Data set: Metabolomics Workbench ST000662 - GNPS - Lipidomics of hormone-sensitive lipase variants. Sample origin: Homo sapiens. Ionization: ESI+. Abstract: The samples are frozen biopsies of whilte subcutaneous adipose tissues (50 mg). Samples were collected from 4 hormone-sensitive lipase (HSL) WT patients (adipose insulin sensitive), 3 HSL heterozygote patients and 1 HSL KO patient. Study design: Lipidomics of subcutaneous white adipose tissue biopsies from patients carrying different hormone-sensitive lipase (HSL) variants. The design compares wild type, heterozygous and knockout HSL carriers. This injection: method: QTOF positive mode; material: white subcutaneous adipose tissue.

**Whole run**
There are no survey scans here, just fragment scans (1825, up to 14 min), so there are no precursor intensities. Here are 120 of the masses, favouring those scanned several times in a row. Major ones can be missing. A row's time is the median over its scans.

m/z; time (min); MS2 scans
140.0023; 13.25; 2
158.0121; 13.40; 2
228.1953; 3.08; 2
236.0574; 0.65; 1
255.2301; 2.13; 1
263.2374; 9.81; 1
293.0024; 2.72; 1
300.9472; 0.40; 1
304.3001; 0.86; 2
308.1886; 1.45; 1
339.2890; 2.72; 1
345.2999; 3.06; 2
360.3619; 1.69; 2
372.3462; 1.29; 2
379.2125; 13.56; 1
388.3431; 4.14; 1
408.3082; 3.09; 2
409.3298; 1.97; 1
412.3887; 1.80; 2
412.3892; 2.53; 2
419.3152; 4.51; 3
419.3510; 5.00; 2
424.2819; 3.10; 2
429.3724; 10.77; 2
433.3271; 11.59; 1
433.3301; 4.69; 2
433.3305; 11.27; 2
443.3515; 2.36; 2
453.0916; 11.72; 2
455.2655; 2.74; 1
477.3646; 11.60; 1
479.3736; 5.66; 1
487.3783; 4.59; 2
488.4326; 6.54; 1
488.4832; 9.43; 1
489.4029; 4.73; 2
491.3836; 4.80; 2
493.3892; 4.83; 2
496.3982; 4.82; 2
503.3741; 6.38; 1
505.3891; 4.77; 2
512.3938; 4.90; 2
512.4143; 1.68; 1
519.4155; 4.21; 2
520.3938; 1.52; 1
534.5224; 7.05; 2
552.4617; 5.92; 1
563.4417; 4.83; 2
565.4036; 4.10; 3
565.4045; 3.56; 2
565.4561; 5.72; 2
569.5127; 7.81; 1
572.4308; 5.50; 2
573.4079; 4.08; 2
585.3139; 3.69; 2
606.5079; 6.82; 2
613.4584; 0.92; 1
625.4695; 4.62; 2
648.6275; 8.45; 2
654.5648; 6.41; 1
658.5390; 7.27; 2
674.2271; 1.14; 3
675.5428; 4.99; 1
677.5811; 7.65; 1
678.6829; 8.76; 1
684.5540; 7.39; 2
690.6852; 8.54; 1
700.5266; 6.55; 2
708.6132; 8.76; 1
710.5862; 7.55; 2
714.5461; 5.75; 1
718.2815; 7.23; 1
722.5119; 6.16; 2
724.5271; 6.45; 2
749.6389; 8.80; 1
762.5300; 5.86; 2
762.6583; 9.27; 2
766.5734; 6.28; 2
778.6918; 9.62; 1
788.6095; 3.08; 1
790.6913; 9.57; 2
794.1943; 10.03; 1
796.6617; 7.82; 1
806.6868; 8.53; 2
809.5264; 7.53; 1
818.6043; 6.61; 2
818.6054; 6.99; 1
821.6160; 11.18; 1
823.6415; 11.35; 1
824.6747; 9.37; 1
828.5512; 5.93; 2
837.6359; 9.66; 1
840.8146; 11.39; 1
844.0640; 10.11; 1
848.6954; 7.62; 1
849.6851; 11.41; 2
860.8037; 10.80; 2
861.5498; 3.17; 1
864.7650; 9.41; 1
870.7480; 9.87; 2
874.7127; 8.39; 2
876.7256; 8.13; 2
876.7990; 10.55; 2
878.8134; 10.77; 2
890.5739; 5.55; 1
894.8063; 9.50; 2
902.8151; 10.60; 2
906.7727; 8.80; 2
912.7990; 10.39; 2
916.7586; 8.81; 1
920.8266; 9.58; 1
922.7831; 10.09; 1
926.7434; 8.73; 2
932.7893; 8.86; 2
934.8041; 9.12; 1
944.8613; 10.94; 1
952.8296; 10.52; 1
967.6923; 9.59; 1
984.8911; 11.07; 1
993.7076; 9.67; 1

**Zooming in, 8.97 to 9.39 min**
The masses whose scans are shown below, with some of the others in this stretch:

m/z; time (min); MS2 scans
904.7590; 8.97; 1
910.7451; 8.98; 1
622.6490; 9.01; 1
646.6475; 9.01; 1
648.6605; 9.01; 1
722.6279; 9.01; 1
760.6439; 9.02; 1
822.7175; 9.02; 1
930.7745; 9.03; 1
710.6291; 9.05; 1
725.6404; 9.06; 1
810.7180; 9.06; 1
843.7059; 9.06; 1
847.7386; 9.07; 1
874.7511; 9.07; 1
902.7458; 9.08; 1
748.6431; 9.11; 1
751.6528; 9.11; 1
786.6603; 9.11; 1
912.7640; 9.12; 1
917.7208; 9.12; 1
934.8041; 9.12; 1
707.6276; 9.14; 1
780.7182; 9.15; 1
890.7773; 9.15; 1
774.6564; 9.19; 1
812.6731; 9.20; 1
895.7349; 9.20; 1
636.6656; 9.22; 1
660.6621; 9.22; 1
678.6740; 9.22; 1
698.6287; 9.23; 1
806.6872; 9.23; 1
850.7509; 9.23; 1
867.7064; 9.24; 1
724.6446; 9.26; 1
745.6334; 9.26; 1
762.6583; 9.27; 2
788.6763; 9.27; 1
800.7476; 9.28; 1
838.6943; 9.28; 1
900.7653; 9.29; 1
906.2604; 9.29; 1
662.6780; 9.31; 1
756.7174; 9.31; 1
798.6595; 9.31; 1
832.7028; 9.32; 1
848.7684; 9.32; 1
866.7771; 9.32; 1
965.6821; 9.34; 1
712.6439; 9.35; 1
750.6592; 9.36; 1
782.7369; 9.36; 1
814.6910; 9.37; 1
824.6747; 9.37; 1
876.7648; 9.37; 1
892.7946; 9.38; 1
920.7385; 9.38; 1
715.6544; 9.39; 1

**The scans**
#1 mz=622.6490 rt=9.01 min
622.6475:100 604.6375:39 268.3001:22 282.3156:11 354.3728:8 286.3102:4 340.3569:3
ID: C41H84NO2+; most likely C41H83NO2 as [M+H]+. No structure assigned. (p = 0.97). Likely class: Fatty Acyls.
Chance of each structure for C41H83NO2 [M+H]+:
  CCCCCCCCCCCCCCCCCCCCCCC(=O)NC(C)C(O)CCCCCCCCCCCCCCC (in silico), p=19%
  not listed, p=81%
Peak assignments:
  622.6475 C41H84NO2+ precursor
  604.6375 C41H82NO+ loss of H2O
  354.3728 C23H48NO+
  340.3569 C22H46NO+
  286.3102 C18H40NO+
  282.3156 C19H40N+
  268.3001 C18H38N+

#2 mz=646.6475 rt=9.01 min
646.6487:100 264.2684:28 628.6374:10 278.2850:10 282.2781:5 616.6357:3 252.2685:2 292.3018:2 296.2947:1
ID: Level 3: Cer 43:1;O2 | C43H85NO3 | [M+H-H2O]+.
Peak assignments:
  646.6487 C43H84NO2+ precursor
  628.6374 C43H82NO+ loss of H2O
  296.2947 C19H38NO+
  292.3018 C20H38N+
  282.2781 C18H36NO+
  278.2850 C19H36N+
  264.2684 C18H34N+
  252.2685 C17H34N+

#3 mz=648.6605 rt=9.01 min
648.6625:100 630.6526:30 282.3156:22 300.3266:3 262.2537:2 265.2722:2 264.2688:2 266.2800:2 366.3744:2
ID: The ion is C43H86NO2+. (p = 1.00).
Peak assignments:
  648.6625 C43H86NO2+ precursor
  630.6526 C43H84NO+ loss of H2O
  366.3744 C24H48NO+
  300.3266 C19H42NO+
  282.3156 C19H40N+
  264.2688 C18H34N+
  262.2537 C18H32N+

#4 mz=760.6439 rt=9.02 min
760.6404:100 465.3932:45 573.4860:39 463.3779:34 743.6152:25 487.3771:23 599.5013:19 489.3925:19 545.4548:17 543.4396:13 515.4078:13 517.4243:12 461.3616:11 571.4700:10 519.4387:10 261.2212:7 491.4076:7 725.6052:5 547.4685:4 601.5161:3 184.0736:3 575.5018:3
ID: Lipid: TG 44:4 (C47H82O6, [M+NH4]+).
Peak assignments:
  760.6404 C47H86NO6+ precursor
  743.6152 C47H83O6+ loss of NH3
  725.6052 C47H81O5+ loss of H2O + NH3
  601.5161 C39H69O4+
  599.5013 C39H67O4+
  575.5018 C37H67O4+
  573.4860 C37H65O4+
  571.4700 C37H63O4+
  545.4548 C35H61O4+
  543.4396 C35H59O4+
  519.4387 C33H59O4+
  517.4243 C33H57O4+
  515.4078 C33H55O4+
  491.4076 C31H55O4+
  489.3925 C31H53O4+
  487.3771 C31H51O4+
  465.3932 C29H53O4+
  463.3779 C29H51O4+
  461.3616 C29H49O4+
  261.2212 C18H29O+

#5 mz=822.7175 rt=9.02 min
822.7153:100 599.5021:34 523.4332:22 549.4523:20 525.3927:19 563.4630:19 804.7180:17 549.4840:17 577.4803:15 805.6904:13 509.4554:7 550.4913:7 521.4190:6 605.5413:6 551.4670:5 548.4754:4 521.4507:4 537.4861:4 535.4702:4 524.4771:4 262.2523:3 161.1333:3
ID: Best ion formula, uncertain: C50H96NO7+.

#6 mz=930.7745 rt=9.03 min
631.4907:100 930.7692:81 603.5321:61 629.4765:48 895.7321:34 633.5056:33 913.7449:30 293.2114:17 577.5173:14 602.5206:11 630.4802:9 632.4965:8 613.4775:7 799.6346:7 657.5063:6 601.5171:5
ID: Precursor ion composition C57H104NO8+; no structure assigned.
Peak assignments:
  930.7692 C57H104NO8+ precursor
  913.7449 C57H101O8+ loss of NH3
  657.5063 C41H69O6+
  633.5056 C39H69O6+
  631.4907 C39H67O6+
  629.4765 C39H65O6+
  603.5321 C39H71O4+
  601.5171 C39H69O4+
  577.5173 C37H69O4+
  293.2114 C18H29O3+

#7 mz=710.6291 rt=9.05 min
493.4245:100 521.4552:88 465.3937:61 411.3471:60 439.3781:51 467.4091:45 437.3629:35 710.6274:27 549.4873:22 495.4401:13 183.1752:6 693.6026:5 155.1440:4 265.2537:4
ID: Lipid: TG 40:1 (C43H80O6, [M+NH4]+).
Peak assignments:
  710.6274 C43H84NO6+ precursor
  693.6026 C43H81O6+ loss of NH3
  549.4873 C35H65O4+
  521.4552 C33H61O4+
  495.4401 C31H59O4+
  493.4245 C31H57O4+
  467.4091 C29H55O4+
  465.3937 C29H53O4+
  439.3781 C27H51O4+
  437.3629 C27H49O4+
  411.3471 C25H47O4+
  265.2537 C18H33O+
  183.1752 C12H23O+
  155.1440 C10H19O+

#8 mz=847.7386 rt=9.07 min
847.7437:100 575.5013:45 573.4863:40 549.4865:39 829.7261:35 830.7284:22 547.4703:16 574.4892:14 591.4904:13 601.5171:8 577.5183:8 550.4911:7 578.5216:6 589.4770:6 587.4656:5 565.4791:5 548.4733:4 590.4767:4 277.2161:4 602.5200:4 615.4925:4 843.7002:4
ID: C53H99O7+; most likely C53H98O7 as [M+H]+. No structure assigned. (p = 0.87). Likely class: Glycerolipids.
Peak assignments:
  847.7437 C53H99O7+ precursor
  829.7261 C53H97O6+ loss of H2O
  601.5171 C39H69O4+
  577.5183 C37H69O4+
  575.5013 C37H67O4+
  573.4863 C37H65O4+
  549.4865 C35H65O4+
  547.4703 C35H63O4+
  277.2161 C18H29O2+

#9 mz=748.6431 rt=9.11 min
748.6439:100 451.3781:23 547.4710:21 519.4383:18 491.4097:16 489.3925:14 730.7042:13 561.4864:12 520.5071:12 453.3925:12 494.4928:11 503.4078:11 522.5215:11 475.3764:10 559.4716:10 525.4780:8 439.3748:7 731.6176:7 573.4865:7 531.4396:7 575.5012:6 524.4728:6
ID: The ion is C46H86NO6+. (p = 0.92). Likely class: Glycerolipids.
Peak assignments:
  748.6439 C46H86NO6+ precursor
  731.6176 C46H83O6+ loss of NH3
  575.5012 C37H67O4+
  573.4865 C37H65O4+
  561.4864 C36H65O4+
  559.4716 C36H63O4+
  547.4710 C35H63O4+
  531.4396 C34H59O4+
  520.5071 C34H66NO2+
  519.4383 C33H59O4+
  503.4078 C32H55O4+
  494.4928 C32H64NO2+
  491.4097 C31H55O4+
  489.3925 C31H53O4+
  475.3764 C30H51O4+
  453.3925 C28H53O4+
  451.3781 C28H51O4+

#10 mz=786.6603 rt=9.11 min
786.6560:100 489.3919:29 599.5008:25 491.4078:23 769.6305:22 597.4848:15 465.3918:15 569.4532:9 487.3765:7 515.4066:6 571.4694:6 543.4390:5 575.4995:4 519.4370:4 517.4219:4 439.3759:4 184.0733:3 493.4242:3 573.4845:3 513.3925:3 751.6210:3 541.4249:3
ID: Lipid: TG 46:5 (C49H84O6, [M+NH4]+). Only the total of carbons and double bonds is known.
Peak assignments:
  786.6560 C49H88NO6+ precursor
  769.6305 C49H85O6+ loss of NH3
  751.6210 C49H83O5+ loss of H2O + NH3
  599.5008 C39H67O4+
  597.4848 C39H65O4+
  571.4694 C37H63O4+
  543.4390 C35H59O4+
  541.4249 C35H57O4+
  513.3925 C33H53O4+
  493.4242 C31H57O4+
  491.4078 C31H55O4+
  489.3919 C31H53O4+
  487.3765 C31H51O4+
  465.3918 C29H53O4+
  439.3759 C27H51O4+

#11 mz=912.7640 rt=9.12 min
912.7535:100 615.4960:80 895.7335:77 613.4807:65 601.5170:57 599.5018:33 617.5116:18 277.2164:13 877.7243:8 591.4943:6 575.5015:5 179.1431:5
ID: The ion is C57H102NO7+. (p = 1.00). Likely class: Glycerolipids.
Peak assignments:
  877.7243 C57H97O6+ loss of H2O + NH3
  617.5116 C39H69O5+
  615.4960 C39H67O5+
  613.4807 C39H65O5+
  601.5170 C39H69O4+
  599.5018 C39H67O4+
  575.5015 C37H67O4+
  277.2164 C18H29O2+
  179.1431 C12H19O+

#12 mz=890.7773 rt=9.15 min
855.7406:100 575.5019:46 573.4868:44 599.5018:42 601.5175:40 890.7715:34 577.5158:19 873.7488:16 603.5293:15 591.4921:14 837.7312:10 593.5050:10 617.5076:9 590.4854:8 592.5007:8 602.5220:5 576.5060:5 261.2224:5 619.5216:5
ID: C55H104NO7+; most likely C55H100O7 as [M+NH4]+. No structure assigned. (p = 0.97). Likely class: Glycerolipids.
Peak assignments:
  890.7715 C55H104NO7+ precursor
  855.7406 C55H99O6+ loss of H2O + NH3
  837.7312 C55H97O5+ loss of 2 H2O + NH3
  601.5175 C39H69O4+
  575.5019 C37H67O4+
  573.4868 C37H65O4+
  261.2224 C18H29O+

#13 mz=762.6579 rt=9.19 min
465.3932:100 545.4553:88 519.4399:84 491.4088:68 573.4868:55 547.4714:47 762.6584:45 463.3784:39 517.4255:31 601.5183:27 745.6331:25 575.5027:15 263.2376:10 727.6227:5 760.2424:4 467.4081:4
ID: triacylglycerol; TG 44:3; C47H84O6; [M+NH4]+. Sum composition; the individual chains are not resolved.
Peak assignments:
  762.6584 C47H88NO6+ precursor
  745.6331 C47H85O6+ loss of NH3
  727.6227 C47H83O5+ loss of H2O + NH3
  601.5183 C39H69O4+
  575.5027 C37H67O4+
  573.4868 C37H65O4+
  547.4714 C35H63O4+
  545.4553 C35H61O4+
  519.4399 C33H59O4+
  517.4255 C33H57O4+
  491.4088 C31H55O4+
  467.4081 C29H55O4+
  465.3932 C29H53O4+
  463.3784 C29H51O4+
  263.2376 C18H31O+

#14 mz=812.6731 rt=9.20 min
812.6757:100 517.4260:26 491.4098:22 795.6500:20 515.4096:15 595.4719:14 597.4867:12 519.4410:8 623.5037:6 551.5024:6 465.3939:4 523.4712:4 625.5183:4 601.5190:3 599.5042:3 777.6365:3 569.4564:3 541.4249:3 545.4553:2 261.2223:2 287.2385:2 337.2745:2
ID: Lipid: TG 48:6 (C51H86O6, [M+NH4]+).
Peak assignments:
  812.6757 C51H90NO6+ precursor
  795.6500 C51H87O6+ loss of NH3
  777.6365 C51H85O5+ loss of H2O + NH3
  625.5183 C41H69O4+
  623.5037 C41H67O4+
  601.5190 C39H69O4+
  599.5042 C39H67O4+
  597.4867 C39H65O4+
  595.4719 C39H63O4+
  569.4564 C37H61O4+
  551.5024 C35H67O4+
  545.4553 C35H61O4+
  541.4249 C35H57O4+
  523.4712 C33H63O4+
  519.4410 C33H59O4+
  517.4260 C33H57O4+
  515.4096 C33H55O4+
  491.4098 C31H55O4+
  465.3939 C29H53O4+
  337.2745 C21H37O3+
  287.2385 C20H31O+
  261.2223 C18H29O+

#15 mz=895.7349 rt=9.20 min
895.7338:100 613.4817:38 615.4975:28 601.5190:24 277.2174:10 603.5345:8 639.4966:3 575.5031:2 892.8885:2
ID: Elutes with scan 12, and the two masses fit one molecule, C55H100O7, as [M+NH4]+ there and [M+Na]+ here. So this ion is probably C55H100NaO7+.
Peak assignments:
  895.7338 C55H100NaO7+ precursor
  639.4966 C39H68NaO5+
  277.2174 C18H29O2+

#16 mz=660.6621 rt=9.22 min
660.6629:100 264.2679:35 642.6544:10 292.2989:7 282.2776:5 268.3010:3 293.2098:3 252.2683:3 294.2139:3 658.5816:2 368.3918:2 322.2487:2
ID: The ion is C44H86NO2+. (p = 1.00). Likely class: Sphingolipids.
Peak assignments:
  660.6629 C44H86NO2+ precursor
  642.6544 C44H84NO+ loss of H2O
  368.3918 C24H50NO+
  292.2989 C20H38N+
  282.2776 C18H36NO+
  268.3010 C18H38N+
  264.2679 C18H34N+
  252.2683 C17H34N+

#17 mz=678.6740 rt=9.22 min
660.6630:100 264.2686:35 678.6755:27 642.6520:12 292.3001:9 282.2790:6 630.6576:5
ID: Fragments are those of a ceramide. Mass fits Cer 18:1;O2/26:0, C44H87NO3, as [M+H]+.
Peak assignments:
  678.6755 C44H88NO3+ precursor
  660.6630 C44H86NO2+ loss of H2O
  642.6520 C44H84NO+ loss of 2 H2O
  630.6576 C43H84NO+ loss of CH4O2
  292.3001 C20H38N+
  282.2790 C18H36NO+
  264.2686 C18H34N+

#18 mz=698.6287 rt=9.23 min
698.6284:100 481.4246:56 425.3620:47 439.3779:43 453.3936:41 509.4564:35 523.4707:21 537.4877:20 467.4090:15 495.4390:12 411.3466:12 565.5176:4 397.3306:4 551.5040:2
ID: Level 3: TG 39:0 | C42H80O6 | [M+NH4]+. Only the total of carbons and double bonds is known.
Peak assignments:
  698.6284 C42H84NO6+ precursor
  565.5176 C36H69O4+
  551.5040 C35H67O4+
  537.4877 C34H65O4+
  523.4707 C33H63O4+
  509.4564 C32H61O4+
  495.4390 C31H59O4+
  481.4246 C30H57O4+
  467.4090 C29H55O4+
  453.3936 C28H53O4+
  439.3779 C27H51O4+
  425.3620 C26H49O4+
  411.3466 C25H47O4+
  397.3306 C24H45O4+

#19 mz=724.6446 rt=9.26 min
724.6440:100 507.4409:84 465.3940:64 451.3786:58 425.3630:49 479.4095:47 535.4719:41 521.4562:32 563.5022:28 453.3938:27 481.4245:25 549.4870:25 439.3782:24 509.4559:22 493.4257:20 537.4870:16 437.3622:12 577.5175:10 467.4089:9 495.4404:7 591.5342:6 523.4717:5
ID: [M+NH4]+ of TG 41:1, C44H82O6 (rule-based lipid annotation).
Peak assignments:
  724.6440 C44H86NO6+ precursor
  591.5342 C38H71O4+
  577.5175 C37H69O4+
  563.5022 C36H67O4+
  549.4870 C35H65O4+
  537.4870 C34H65O4+
  535.4719 C34H63O4+
  523.4717 C33H63O4+
  521.4562 C33H61O4+
  509.4559 C32H61O4+
  507.4409 C32H59O4+
  495.4404 C31H59O4+
  493.4257 C31H57O4+
  481.4245 C30H57O4+
  479.4095 C30H55O4+
  467.4089 C29H55O4+
  465.3940 C29H53O4+
  453.3938 C28H53O4+
  451.3786 C28H51O4+
  439.3782 C27H51O4+
  437.3622 C27H49O4+
  425.3630 C26H49O4+

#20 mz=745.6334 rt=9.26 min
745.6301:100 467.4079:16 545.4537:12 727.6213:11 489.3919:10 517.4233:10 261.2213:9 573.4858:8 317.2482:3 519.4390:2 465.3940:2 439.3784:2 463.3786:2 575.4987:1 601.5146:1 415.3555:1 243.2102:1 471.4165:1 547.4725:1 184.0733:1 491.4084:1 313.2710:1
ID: Comes out with scan 13, and together they fit one molecule, C47H84O6, as [M+NH4]+ there and [M+H]+ here. The ion is then C47H85O6+.
Peak assignments:
  745.6301 C47H85O6+ precursor
  727.6213 C47H83O5+ loss of H2O
  573.4858 C37H65O4+
  547.4725 C35H63O4+
  545.4537 C35H61O4+
  519.4390 C33H59O4+
  517.4233 C33H57O4+
  491.4084 C31H55O4+
  489.3919 C31H53O4+
  467.4079 C29H55O4+
  465.3940 C29H53O4+
  463.3786 C29H51O4+
  439.3784 C27H51O4+
  415.3555 C28H47O2+
  317.2482 C21H33O2+
  261.2213 C18H29O+
  243.2102 C18H27+

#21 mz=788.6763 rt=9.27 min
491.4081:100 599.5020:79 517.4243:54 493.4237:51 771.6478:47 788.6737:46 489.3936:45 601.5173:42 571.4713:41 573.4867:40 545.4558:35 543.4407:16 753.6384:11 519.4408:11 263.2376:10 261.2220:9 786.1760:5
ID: triacylglycerol; TG 46:4; C49H86O6; [M+NH4]+.
Peak assignments:
  788.6737 C49H90NO6+ precursor
  771.6478 C49H87O6+ loss of NH3
  753.6384 C49H85O5+ loss of H2O + NH3
  601.5173 C39H69O4+
  599.5020 C39H67O4+
  573.4867 C37H65O4+
  571.4713 C37H63O4+
  545.4558 C35H61O4+
  543.4407 C35H59O4+
  519.4408 C33H59O4+
  517.4243 C33H57O4+
  493.4237 C31H57O4+
  491.4081 C31H55O4+
  489.3936 C31H53O4+
  263.2376 C18H31O+
  261.2220 C18H29O+

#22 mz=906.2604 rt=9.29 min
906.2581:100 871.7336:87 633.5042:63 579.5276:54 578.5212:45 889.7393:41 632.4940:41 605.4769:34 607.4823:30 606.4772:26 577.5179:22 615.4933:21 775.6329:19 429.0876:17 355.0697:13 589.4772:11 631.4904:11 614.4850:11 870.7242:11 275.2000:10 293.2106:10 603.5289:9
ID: Likely siloxane background ion. This scan alone may not settle the call. (p = 0.93)

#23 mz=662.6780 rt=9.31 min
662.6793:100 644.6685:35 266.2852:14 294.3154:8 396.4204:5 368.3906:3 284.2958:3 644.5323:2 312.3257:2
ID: The ion is C44H88NO2+. (p = 0.99). Likely class: Sphingolipids.
Peak assignments:
  662.6793 C44H88NO2+ precursor
  644.6685 C44H86NO+ loss of H2O
  396.4204 C26H54NO+
  368.3906 C24H50NO+
  312.3257 C20H42NO+
  294.3154 C20H40N+
  284.2958 C18H38NO+
  266.2852 C18H36N+

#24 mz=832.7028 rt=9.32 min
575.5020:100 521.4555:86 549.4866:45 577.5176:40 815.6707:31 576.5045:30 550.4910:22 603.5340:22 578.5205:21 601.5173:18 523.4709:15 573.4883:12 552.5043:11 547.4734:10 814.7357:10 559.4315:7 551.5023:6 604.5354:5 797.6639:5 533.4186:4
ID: Best ion formula, uncertain: C51H94NO7+. This ion alone may not settle the call. (p = 0.52).
Peak assignments:
  797.6639 C51H89O6+ loss of H2O + NH3
  603.5340 C39H71O4+
  601.5173 C39H69O4+
  577.5176 C37H69O4+
  575.5020 C37H67O4+
  573.4883 C37H65O4+
  551.5023 C35H67O4+
  549.4866 C35H65O4+
  547.4734 C35H63O4+
  533.4186 C33H57O5+
  523.4709 C33H63O4+
  521.4555 C33H61O4+

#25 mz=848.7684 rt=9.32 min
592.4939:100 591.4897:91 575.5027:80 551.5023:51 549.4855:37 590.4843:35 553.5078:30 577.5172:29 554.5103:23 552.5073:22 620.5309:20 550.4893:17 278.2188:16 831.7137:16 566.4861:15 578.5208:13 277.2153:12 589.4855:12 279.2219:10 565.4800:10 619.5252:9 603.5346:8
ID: The ion is C53H102NO6+. (p = 0.99). Likely class: Glycerolipids.
Peak assignments:
  603.5346 C39H71O4+
  592.4939 C36H66NO5+
  591.4897 C36H65NO5+•
  577.5172 C37H69O4+
  575.5027 C37H67O4+
  565.4800 C35H65O5+
  551.5023 C35H67O4+
  549.4855 C35H65O4+
  277.2153 C18H29O2+

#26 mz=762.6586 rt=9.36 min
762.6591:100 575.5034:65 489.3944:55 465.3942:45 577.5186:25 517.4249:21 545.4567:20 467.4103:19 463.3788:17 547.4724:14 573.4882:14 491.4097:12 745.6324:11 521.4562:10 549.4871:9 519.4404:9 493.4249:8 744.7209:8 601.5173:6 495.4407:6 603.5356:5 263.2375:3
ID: Lipid: TG 44:3 (C47H84O6, [M+NH4]+).
Peak assignments:
  762.6591 C47H88NO6+ precursor
  745.6324 C47H85O6+ loss of NH3
  603.5356 C39H71O4+
  601.5173 C39H69O4+
  577.5186 C37H69O4+
  575.5034 C37H67O4+
  573.4882 C37H65O4+
  549.4871 C35H65O4+
  547.4724 C35H63O4+
  545.4567 C35H61O4+
  521.4562 C33H61O4+
  519.4404 C33H59O4+
  517.4249 C33H57O4+
  495.4407 C31H59O4+
  493.4249 C31H57O4+
  491.4097 C31H55O4+
  489.3944 C31H53O4+
  467.4103 C29H55O4+
  465.3942 C29H53O4+
  463.3788 C29H51O4+
  263.2375 C18H31O+

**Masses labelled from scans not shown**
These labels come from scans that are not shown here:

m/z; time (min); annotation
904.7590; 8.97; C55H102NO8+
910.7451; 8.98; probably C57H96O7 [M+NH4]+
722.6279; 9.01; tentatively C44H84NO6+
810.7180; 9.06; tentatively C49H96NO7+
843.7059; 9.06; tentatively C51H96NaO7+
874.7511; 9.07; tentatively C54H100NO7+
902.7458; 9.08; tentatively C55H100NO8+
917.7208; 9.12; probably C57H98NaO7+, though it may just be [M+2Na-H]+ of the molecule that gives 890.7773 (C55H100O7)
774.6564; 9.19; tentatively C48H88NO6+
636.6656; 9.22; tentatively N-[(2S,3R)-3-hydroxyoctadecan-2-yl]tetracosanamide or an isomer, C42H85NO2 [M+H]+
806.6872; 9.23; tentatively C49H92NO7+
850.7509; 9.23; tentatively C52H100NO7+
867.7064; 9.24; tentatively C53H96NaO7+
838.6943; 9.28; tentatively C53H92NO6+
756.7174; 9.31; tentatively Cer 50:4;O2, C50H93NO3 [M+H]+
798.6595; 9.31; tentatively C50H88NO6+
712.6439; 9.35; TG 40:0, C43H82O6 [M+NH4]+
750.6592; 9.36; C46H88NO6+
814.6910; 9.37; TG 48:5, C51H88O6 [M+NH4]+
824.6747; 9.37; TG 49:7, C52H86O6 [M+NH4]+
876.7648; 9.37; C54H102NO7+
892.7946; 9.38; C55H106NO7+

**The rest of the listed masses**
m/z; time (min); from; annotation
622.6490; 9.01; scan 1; probably C41H83NO2 [M+H]+
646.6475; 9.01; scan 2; Cer 43:1;O2, C43H85NO3 [M+H-H2O]+
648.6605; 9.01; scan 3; C43H86NO2+
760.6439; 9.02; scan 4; TG 44:4, C47H82O6 [M+NH4]+
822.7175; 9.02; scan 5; tentatively C50H96NO7+
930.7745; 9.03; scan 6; C57H104NO8+
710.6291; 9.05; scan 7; TG 40:1, C43H80O6 [M+NH4]+
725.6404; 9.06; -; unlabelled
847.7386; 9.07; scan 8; probably C53H98O7 [M+H]+
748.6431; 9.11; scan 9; C46H86NO6+
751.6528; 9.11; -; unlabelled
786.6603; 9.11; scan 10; TG 46:5, C49H84O6 [M+NH4]+
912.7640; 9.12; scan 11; C57H102NO7+
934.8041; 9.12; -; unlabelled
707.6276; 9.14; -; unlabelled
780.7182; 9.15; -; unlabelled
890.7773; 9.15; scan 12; probably C55H100O7 [M+NH4]+
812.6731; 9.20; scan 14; TG 48:6, C51H86O6 [M+NH4]+
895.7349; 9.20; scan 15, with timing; probably [M+Na]+ of the molecule that gives 890.7773 (C55H100O7)
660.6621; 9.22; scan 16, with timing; probably [M+H-H2O]+ of the molecule that gives 678.6740 (Cer 18:1;O2/26:0)
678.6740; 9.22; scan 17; Cer 18:1;O2/26:0, C44H87NO3 [M+H]+
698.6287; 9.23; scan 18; TG 39:0, C42H80O6 [M+NH4]+
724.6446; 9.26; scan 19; TG 41:1, C44H82O6 [M+NH4]+
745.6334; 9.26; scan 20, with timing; probably [M+H]+ of the molecule that gives 762.6583 (TG 44:3)
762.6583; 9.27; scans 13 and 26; TG 44:3, C47H84O6 [M+NH4]+
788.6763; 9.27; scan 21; TG 46:4, C49H86O6 [M+NH4]+
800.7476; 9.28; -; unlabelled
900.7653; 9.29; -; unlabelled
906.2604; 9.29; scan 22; probably a siloxane background ion
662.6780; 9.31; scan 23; C44H88NO2+
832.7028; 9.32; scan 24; tentatively C51H94NO7+
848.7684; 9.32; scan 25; C53H102NO6+
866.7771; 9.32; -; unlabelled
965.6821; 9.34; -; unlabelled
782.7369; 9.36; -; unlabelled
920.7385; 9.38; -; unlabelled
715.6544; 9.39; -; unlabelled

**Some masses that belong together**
- At 9.15 min, 2 masses probably come from one molecule, C55H100O7: 890.7773 [M+NH4]+ and 895.7349 [M+Na]+.
- At 9.22 min, 2 masses probably come from one molecule, Cer 18:1;O2/26:0 (C44H87NO3): 678.6740 [M+H]+ and 660.6621 [M+H-H2O]+.
- At 9.27 min, 2 masses probably come from one molecule, TG 44:3 (C47H84O6): 762.6583 [M+NH4]+ and 745.6334 [M+H]+.